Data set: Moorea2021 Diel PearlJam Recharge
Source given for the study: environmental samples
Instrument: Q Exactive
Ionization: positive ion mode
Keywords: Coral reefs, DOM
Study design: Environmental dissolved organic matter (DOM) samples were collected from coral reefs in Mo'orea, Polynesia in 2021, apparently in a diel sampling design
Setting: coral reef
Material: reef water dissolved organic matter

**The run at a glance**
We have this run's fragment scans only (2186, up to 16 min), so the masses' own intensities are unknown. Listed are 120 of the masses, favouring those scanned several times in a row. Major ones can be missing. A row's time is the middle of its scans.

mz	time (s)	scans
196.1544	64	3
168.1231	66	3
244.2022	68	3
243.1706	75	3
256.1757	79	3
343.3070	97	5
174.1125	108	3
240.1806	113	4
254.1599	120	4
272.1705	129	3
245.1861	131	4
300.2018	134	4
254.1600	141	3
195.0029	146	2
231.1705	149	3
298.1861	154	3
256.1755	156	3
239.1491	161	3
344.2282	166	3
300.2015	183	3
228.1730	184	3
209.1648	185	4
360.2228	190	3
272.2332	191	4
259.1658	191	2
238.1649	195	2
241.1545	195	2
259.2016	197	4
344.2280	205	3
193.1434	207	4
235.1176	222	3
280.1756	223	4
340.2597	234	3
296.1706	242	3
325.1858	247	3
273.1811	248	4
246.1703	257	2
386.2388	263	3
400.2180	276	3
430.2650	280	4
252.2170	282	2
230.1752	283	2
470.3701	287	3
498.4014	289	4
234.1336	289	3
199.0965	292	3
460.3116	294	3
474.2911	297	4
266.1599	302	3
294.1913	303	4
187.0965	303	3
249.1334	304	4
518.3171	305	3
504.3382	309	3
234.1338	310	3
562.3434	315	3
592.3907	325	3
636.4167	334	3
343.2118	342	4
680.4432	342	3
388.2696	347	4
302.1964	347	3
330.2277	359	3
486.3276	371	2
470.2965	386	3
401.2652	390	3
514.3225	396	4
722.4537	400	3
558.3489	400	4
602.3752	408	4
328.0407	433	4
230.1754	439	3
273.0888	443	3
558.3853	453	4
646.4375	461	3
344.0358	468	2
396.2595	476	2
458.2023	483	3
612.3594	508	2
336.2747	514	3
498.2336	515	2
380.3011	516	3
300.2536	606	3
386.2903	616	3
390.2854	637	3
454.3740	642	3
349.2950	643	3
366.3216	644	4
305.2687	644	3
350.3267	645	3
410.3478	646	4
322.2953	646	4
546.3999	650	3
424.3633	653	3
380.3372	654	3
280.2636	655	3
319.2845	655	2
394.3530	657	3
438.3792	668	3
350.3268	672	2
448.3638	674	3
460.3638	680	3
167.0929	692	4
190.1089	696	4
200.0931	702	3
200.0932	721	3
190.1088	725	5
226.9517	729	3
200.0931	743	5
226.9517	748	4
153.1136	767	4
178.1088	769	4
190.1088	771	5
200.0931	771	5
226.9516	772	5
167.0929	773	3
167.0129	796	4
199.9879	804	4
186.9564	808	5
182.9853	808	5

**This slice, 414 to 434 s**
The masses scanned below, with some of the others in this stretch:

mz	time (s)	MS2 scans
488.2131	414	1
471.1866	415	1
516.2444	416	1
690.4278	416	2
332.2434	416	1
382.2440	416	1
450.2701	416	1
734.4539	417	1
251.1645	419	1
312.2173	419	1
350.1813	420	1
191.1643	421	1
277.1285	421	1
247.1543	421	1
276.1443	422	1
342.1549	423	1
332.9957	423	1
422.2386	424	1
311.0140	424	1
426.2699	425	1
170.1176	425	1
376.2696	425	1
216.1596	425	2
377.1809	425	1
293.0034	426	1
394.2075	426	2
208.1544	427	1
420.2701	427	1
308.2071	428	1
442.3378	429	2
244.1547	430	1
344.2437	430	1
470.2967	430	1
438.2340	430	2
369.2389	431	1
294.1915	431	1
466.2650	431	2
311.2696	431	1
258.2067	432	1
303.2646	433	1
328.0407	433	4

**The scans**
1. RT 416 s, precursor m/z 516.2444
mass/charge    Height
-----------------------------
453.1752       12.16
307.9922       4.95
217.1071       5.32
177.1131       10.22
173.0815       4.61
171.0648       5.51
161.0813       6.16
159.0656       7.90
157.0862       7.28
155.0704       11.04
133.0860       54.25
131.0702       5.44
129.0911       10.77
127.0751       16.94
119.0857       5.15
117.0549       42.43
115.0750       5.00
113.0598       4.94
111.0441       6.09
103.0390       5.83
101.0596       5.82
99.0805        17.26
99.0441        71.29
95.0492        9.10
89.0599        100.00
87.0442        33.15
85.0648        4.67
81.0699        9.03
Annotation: Ion C24H38NO11+, likely [M+NH4]+ of C24H34O11; structure open. Confidence 0.83.
Annotated peaks:
81.0699 C6H9+
85.0648 C5H9O+
87.0442 C4H7O2+
89.0599 C4H9O2+
95.0492 C6H7O+
99.0441 C5H7O2+
99.0805 C6H11O+
101.0596 C5H9O2+
103.0390 C4H7O3+
111.0441 C6H7O2+
113.0598 C6H9O2+
115.0750 C6H11O2+
117.0549 C5H9O3+
119.0857 C9H11+
127.0751 C7H11O2+
129.0911 C7H13O2+
131.0702 C6H11O3+
133.0860 C6H13O3+
155.0704 C8H11O3+
157.0862 C8H13O3+
159.0656 C7H11O4+
161.0813 C7H13O4+
171.0648 C8H11O4+
173.0815 C8H13O4+
177.1131 C8H17O4+
217.1071 C10H17O5+
453.1752 C22H29O10+

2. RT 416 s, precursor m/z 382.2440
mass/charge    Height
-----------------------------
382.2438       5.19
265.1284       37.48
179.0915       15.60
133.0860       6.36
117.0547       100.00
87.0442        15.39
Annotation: Ion C17H36NO8+, likely [M+NH4]+ of C17H32O8; structure open. Confidence 0.98.
Annotated peaks:
87.0442 C4H7O2+
117.0547 C5H9O3+
133.0860 C6H13O3+
179.0915 C7H15O5+
265.1284 C11H21O7+
382.2438 C17H36NO8+ precursor

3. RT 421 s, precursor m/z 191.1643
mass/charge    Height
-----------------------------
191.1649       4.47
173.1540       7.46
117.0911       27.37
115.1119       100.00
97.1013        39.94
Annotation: Ion C10H23O3+, likely [M+H]+ of C10H22O3; structure open. Confidence 0.99. Likely class: Organooxygen compounds.
Ranked candidates for C10H22O3 [M+H]+:
1-(1-butoxypropan-2-yloxy)propan-2-ol, CCCCOCC(C)OCC(C)O 0.22
not listed 0.78
Annotated peaks:
97.1013 C7H13+
115.1119 C7H15O+ (C3H8O2 lost)
117.0911 C6H13O2+ (C4H10O lost)
173.1540 C10H21O2+ (H2O lost)
191.1649 C10H23O3+ precursor

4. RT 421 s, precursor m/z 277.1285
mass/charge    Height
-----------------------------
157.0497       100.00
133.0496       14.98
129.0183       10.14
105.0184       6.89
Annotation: Neutral formula C12H20O7 ([M+H]+); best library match Triethyl citrate, SMILES CCOC(=O)CC(O)(CC(=O)OCC)C(=O)OCC. Class: Organic acids and derivatives / Carboxylic acids and derivatives.
Annotated peaks:
105.0184 C3H5O4+
129.0183 C5H5O4+
133.0496 C5H9O4+
157.0497 C7H9O4+

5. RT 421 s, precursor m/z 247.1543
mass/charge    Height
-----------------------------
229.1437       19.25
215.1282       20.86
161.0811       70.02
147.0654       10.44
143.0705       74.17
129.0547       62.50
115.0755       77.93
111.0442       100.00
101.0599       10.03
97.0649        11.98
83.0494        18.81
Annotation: Ion C12H23O5+, likely [M+H]+ of C12H22O5; structure open. Confidence 1.00.
Annotated peaks:
83.0494 C5H7O+
97.0649 C6H9O+
101.0599 C5H9O2+
111.0442 C6H7O2+
115.0755 C6H11O2+
129.0547 C6H9O3+
143.0705 C7H11O3+
147.0654 C6H11O4+
161.0811 C7H13O4+ (C5H10O lost)
215.1282 C11H19O4+ (CH4O lost)
229.1437 C12H21O4+ (H2O lost)

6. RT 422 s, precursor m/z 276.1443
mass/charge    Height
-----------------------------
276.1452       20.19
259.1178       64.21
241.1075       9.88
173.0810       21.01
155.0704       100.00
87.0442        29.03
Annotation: Ion formula C12H22NO6+; adduct and structure open. Confidence 1.00.
Annotated peaks:
87.0442 C4H7O2+
155.0704 C8H11O3+
173.0810 C8H13O4+
241.1075 C12H17O5+ (H2O + NH3 lost)
259.1178 C12H19O6+ (NH3 lost)
276.1452 C12H22NO6+ precursor

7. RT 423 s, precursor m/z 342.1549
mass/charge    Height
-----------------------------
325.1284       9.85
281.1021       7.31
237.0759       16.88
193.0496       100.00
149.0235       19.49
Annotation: Ion C16H24NO7+, likely [M+NH4]+ of C16H20O7; structure open. Confidence 0.99.
Ranked candidates for C16H20O7 [M+NH4]+:
O=C1OCCOCCOCCOCCOC(=O)c2cccc1c2 0.27
O=C1OCCOCCOCCOCCOC(=O)c2ccccc21 0.08
O=C1OCCOCCOCCOCCOC(=O)c2ccc1cc2 0.04
not listed 0.61
Annotated peaks:
149.0235 C8H5O3+
193.0496 C10H9O4+
237.0759 C12H13O5+
281.1021 C14H17O6+ (C2H7NO lost)
325.1284 C16H21O7+ (NH3 lost)

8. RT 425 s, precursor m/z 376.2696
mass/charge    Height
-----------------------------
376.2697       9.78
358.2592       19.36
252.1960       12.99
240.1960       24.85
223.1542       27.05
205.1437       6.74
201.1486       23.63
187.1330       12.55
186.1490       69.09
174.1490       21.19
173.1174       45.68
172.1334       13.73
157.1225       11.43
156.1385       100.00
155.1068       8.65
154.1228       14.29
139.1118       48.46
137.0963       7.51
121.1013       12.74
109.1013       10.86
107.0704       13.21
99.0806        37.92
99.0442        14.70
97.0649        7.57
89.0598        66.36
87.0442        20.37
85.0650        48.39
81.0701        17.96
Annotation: Ion formula C19H38NO6+; adduct and structure open. Confidence 0.97.
Annotated peaks:
81.0701 C6H9+
85.0650 C5H9O+
87.0442 C4H7O2+
89.0598 C4H9O2+
97.0649 C6H9O+
99.0442 C5H7O2+
99.0806 C6H11O+
107.0704 C4H11O3+
109.1013 C8H13+
121.1013 C9H13+
137.0963 C9H13O+
139.1118 C9H15O+
154.1228 C9H16NO+
155.1068 C9H15O2+
156.1385 C9H18NO+
157.1225 C9H17O2+
172.1334 C9H18NO2+
173.1174 C9H17O3+
174.1490 C9H20NO2+
186.1490 C10H20NO2+
187.1330 C10H19O3+
201.1486 C11H21O3+
205.1437 C10H21O4+
223.1542 C10H23O5+
240.1960 C14H26NO2+
358.2592 C19H36NO5+ (H2O lost)
376.2697 C19H38NO6+ precursor

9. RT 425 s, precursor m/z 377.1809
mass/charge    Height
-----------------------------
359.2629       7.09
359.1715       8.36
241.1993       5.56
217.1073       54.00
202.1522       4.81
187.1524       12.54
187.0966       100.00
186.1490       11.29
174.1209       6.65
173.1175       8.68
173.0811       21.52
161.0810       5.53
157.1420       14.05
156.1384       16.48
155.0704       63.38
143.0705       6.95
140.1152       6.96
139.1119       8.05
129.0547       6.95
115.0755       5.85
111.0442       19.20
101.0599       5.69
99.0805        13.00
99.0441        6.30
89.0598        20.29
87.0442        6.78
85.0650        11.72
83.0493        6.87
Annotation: Ion C17H29O9+, likely [M+H]+ of C17H28O9; structure open. Confidence 0.94. Likely class: Carboxylic acids and derivatives.
Annotated peaks:
83.0493 C5H7O+
85.0650 C5H9O+
87.0442 C4H7O2+
89.0598 C4H9O2+
99.0441 C5H7O2+
99.0805 C6H11O+
101.0599 C5H9O2+
111.0442 C6H7O2+
115.0755 C6H11O2+
129.0547 C6H9O3+
139.1119 C9H15O+
143.0705 C7H11O3+
155.0704 C8H11O3+
161.0810 C7H13O4+
173.0811 C8H13O4+
173.1175 C9H17O3+
187.0966 C9H15O4+
217.1073 C10H17O5+
359.1715 C17H27O8+ (H2O lost)

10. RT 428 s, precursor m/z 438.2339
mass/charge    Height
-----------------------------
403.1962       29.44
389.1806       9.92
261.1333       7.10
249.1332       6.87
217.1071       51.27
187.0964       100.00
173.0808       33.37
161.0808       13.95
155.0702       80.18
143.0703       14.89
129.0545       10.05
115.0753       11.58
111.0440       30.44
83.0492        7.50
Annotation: Ion C19H36NO10+, likely [M+NH4]+ of C19H32O10; structure open. Confidence 0.99.
Annotated peaks:
83.0492 C5H7O+
111.0440 C6H7O2+
115.0753 C6H11O2+
129.0545 C6H9O3+
143.0703 C7H11O3+
155.0702 C8H11O3+
161.0808 C7H13O4+
173.0808 C8H13O4+
187.0964 C9H15O4+
217.1071 C10H17O5+
249.1332 C11H21O6+
261.1333 C12H21O6+
389.1806 C18H29O9+
403.1962 C19H31O9+ (H2O + NH3 lost)

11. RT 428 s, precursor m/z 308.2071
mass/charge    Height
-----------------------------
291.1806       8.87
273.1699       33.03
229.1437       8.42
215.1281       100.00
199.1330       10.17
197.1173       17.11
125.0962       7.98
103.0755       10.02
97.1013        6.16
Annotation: Ion C14H30NO6+, likely [M+NH4]+ of C14H26O6; structure open. Confidence 1.00. Likely class: Hydroxy acids and derivatives.
Ranked candidates for C14H26O6 [M+NH4]+:
COCCOCCOC(=O)CCCCCCCC(=O)O (in silico) 0.13
not listed 0.87
Annotated peaks:
97.1013 C7H13+
103.0755 C5H11O2+
125.0962 C8H13O+
197.1173 C11H17O3+
199.1330 C11H19O3+
215.1281 C11H19O4+
229.1437 C12H21O4+
273.1699 C14H25O5+ (H2O + NH3 lost)
291.1806 C14H27O6+ (NH3 lost)

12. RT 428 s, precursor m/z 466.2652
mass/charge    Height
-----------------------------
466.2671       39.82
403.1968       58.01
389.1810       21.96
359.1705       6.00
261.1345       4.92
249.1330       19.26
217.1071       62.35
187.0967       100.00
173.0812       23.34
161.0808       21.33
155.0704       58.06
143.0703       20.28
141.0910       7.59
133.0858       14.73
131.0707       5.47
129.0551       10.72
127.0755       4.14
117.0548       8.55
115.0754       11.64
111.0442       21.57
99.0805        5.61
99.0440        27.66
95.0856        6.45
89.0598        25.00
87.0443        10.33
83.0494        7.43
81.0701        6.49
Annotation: Ion formula probably C21H40NO10+. Confidence 0.65.
Annotated peaks:
81.0701 C6H9+
83.0494 C5H7O+
87.0443 C4H7O2+
89.0598 C4H9O2+
95.0856 C7H11+
99.0440 C5H7O2+
99.0805 C6H11O+
111.0442 C6H7O2+
115.0754 C6H11O2+
117.0548 C5H9O3+
127.0755 C7H11O2+
129.0551 C6H9O3+
131.0707 C6H11O3+
133.0858 C6H13O3+
141.0910 C8H13O2+
143.0703 C7H11O3+
155.0704 C8H11O3+
161.0808 C7H13O4+
173.0812 C8H13O4+
187.0967 C9H15O4+
217.1071 C10H17O5+
249.1330 C11H21O6+
261.1345 C12H21O6+
389.1810 C18H29O9+
403.1968 C19H31O9+
466.2671 C21H40NO10+ precursor

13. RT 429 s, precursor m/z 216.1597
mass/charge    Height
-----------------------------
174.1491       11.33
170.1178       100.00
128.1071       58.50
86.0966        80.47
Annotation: [M+H]+ of C11H21NO3: Ethyl 3-(N-butylacetamido)propionate, CCCCN(CCC(=O)OCC)C(C)=O. Confidence 0.96. Likely class: Carboxylic acids and derivatives.
Ranked candidates for C11H21NO3 [M+H]+:
Ethyl 3-(N-butylacetamido)propionate, CCCCN(CCC(=O)OCC)C(C)=O 0.96
not listed 0.04
Annotated peaks:
86.0966 C5H12N+
128.1071 C7H14NO+ (*CN(CCCC)C(C)=O)
170.1178 C9H16NO2+ (C2H6O lost)
174.1491 C9H20NO2+ (C2H2O lost)

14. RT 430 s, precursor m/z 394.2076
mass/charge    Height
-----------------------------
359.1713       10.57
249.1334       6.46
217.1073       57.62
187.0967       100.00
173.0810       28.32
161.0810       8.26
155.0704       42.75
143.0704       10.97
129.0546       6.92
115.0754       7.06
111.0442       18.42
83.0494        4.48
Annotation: Comes out with scan 9, and together they fit one molecule, C17H28O9, as [M+H]+ there and [M+NH4]+ here. So this ion is probably C17H32NO9+.
Ranked candidates for C17H28O9 [M+NH4]+:
COC(=O)CCCCC(=O)OCCOCCOC(=O)CCCCC(=O)O (in silico) 0.14
not listed 0.86
Annotated peaks:
83.0494 C5H7O+
111.0442 C6H7O2+
115.0754 C6H11O2+
129.0546 C6H9O3+
143.0704 C7H11O3+
155.0704 C8H11O3+
161.0810 C7H13O4+
173.0810 C8H13O4+
187.0967 C9H15O4+
217.1073 C10H17O5+
249.1334 C11H21O6+
359.1713 C17H27O8+ (H2O + NH3 lost)

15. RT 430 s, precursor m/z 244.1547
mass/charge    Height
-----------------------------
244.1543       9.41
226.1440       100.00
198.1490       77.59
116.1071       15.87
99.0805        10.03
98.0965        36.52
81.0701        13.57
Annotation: Ion formula C12H22NO4+; adduct and structure open. Confidence 1.00.
Annotated peaks:
81.0701 C6H9+
98.0965 C6H12N+
99.0805 C6H11O+
116.1071 C6H14NO+
198.1490 C11H20NO2+ (CH2O2 lost)
226.1440 C12H20NO3+ (H2O lost)
244.1543 C12H22NO4+ precursor

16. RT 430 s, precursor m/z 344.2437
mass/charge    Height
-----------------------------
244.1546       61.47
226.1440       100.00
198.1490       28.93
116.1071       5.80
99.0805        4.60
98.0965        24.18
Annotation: Ion formula C18H34NO5+; adduct and structure open. Confidence 0.94.
Annotated peaks:
98.0965 C6H12N+
99.0805 C6H11O+
116.1071 C6H14NO+
198.1490 C11H20NO2+
226.1440 C12H20NO3+
244.1546 C12H22NO4+

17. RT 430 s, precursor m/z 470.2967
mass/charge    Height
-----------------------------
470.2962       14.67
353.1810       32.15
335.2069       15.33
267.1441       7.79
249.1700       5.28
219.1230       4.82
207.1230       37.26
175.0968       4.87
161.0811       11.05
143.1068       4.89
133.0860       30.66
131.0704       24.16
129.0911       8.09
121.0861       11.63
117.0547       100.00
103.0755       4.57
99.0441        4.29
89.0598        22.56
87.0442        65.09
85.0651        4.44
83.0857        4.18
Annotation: Ion C21H44NO10+, likely [M+NH4]+ of C21H40O10; structure open. Confidence 0.98.
Annotated peaks:
83.0857 C6H11+
85.0651 C5H9O+
87.0442 C4H7O2+
89.0598 C4H9O2+
99.0441 C5H7O2+
103.0755 C5H11O2+
117.0547 C5H9O3+
121.0861 C5H13O3+
129.0911 C7H13O2+
131.0704 C6H11O3+
133.0860 C6H13O3+
143.1068 C8H15O2+
161.0811 C7H13O4+
175.0968 C8H15O4+
207.1230 C9H19O5+
219.1230 C10H19O5+
249.1700 C12H25O5+
267.1441 C11H23O7+
335.2069 C16H31O7+
353.1810 C15H29O9+
470.2962 C21H44NO10+ precursor

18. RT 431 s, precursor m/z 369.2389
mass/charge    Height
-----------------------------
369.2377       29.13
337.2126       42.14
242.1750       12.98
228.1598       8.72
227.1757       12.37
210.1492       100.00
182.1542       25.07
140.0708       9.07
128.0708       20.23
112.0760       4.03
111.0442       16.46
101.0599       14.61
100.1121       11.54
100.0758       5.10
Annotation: Ion formula C19H33N2O5+; adduct and structure open. Confidence 0.99.
Annotated peaks:
100.0758 C5H10NO+
100.1121 C6H14N+
101.0599 C5H9O2+
111.0442 C6H7O2+
112.0760 C6H10NO+
128.0708 C6H10NO2+
140.0708 C7H10NO2+
182.1542 C11H20NO+
210.1492 C12H20NO2+
227.1757 C12H23N2O2+
228.1598 C12H22NO3+
242.1750 C13H24NO3+
337.2126 C18H29N2O4+ (CH4O lost)
369.2377 C19H33N2O5+ precursor

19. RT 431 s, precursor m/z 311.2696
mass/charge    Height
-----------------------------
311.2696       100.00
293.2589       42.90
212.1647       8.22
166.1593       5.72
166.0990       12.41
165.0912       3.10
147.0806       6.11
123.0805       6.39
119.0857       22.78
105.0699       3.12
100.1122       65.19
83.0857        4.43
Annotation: Ion C18H35N2O2+, likely [M+H]+ of C18H34N2O2; structure open. Confidence 0.87.
Ranked candidates for C18H34N2O2 [M+H]+:
1,8-diazacycloicosane-9,20-dione, O=C1CCCCCCCCCCC(=O)NCCCCCCN1 0.27
not listed 0.73
Annotated peaks:
83.0857 C6H11+
100.1122 C6H14N+
105.0699 C8H9+
119.0857 C9H11+
123.0805 C8H11O+
147.0806 C10H11O+
165.0912 C10H13O2+
166.0990 C10H14O2+•
166.1593 C11H20N+
212.1647 C12H22NO2+ (C6H13N lost)
293.2589 C18H33N2O+ (H2O lost)
311.2696 C18H35N2O2+ precursor

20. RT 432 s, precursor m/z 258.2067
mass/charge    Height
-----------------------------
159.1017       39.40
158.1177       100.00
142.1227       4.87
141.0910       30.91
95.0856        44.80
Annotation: Ion formula C14H28NO3+; adduct and structure open. Confidence 1.00.
Annotated peaks:
95.0856 C7H11+
141.0910 C8H13O2+
158.1177 C8H16NO2+
159.1017 C8H15O3+ (C6H13N lost)

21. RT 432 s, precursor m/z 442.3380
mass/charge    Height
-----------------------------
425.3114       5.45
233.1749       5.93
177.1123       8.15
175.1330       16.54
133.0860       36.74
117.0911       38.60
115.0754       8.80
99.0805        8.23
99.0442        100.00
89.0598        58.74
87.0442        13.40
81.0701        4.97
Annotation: [M+NH4]+ of C21H44O8; a weak lead is PPG (7), CC(O)COC(C)COC(C)COC(C)COC(C)COC(C)COC(C)CO or something close to it. Confidence 0.55.
Annotated peaks:
81.0701 C6H9+
87.0442 C4H7O2+
89.0598 C4H9O2+
99.0442 C5H7O2+
99.0805 C6H11O+
115.0754 C6H11O2+
117.0911 C6H13O2+
133.0860 C6H13O3+
175.1330 C9H19O3+
177.1123 C8H17O4+
233.1749 C12H25O4+
425.3114 C21H45O8+ (NH3 lost)

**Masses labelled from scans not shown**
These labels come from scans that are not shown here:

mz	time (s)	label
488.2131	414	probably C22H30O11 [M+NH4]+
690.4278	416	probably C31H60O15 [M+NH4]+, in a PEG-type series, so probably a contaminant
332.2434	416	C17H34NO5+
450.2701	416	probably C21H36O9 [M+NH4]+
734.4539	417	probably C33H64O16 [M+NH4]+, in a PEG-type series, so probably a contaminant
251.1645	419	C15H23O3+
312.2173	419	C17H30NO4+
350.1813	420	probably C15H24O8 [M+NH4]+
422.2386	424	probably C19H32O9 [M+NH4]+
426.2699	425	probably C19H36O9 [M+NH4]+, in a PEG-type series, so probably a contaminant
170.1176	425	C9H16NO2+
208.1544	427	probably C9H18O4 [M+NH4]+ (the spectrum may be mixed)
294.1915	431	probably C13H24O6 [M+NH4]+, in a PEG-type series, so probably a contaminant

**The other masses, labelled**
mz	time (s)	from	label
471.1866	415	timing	probably [M+H]+ of the molecule that gives 488.2131 (C22H30O11)
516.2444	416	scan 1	probably C24H34O11 [M+NH4]+
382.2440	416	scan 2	probably C17H32O8 [M+NH4]+, in a PEG-type series, so probably a contaminant
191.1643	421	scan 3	probably C10H22O3 [M+H]+
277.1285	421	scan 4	putatively Triethyl citrate, C12H20O7 [M+H]+, usually a lab contaminant
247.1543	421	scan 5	probably C12H22O5 [M+H]+
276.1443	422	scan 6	C12H22NO6+
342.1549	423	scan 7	probably C16H20O7 [M+NH4]+
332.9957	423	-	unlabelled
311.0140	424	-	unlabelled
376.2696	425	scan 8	C19H38NO6+
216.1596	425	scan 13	Ethyl 3-(N-butylacetamido)propionate, C11H21NO3 [M+H]+
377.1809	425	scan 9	probably C17H28O9 [M+H]+
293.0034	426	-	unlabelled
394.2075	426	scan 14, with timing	probably [M+NH4]+ of the molecule that gives 377.1809 (C17H28O9)
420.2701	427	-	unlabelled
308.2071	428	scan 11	probably C14H26O6 [M+NH4]+, in a PEG-type series, so probably a contaminant
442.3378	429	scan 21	tentatively PPG (7) or an isomer, C21H44O8 [M+NH4]+, usually a lab contaminant
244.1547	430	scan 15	C12H22NO4+
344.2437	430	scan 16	C18H34NO5+
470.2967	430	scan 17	probably C21H40O10 [M+NH4]+, in a PEG-type series, so probably a contaminant
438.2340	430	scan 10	probably C19H32O10 [M+NH4]+
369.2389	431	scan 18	C19H33N2O5+
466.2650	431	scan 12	tentatively C21H40NO10+
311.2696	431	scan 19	probably C18H34N2O2 [M+H]+
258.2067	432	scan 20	C14H28NO3+
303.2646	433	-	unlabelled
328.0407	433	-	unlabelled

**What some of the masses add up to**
- At 414 s, 2 masses probably come from one molecule, C22H30O11: 488.2131 [M+NH4]+ and 471.1866 [M+H]+.
- At 425 s, 2 masses probably come from one molecule, C17H28O9: 377.1809 [M+H]+ and 394.2075 [M+NH4]+.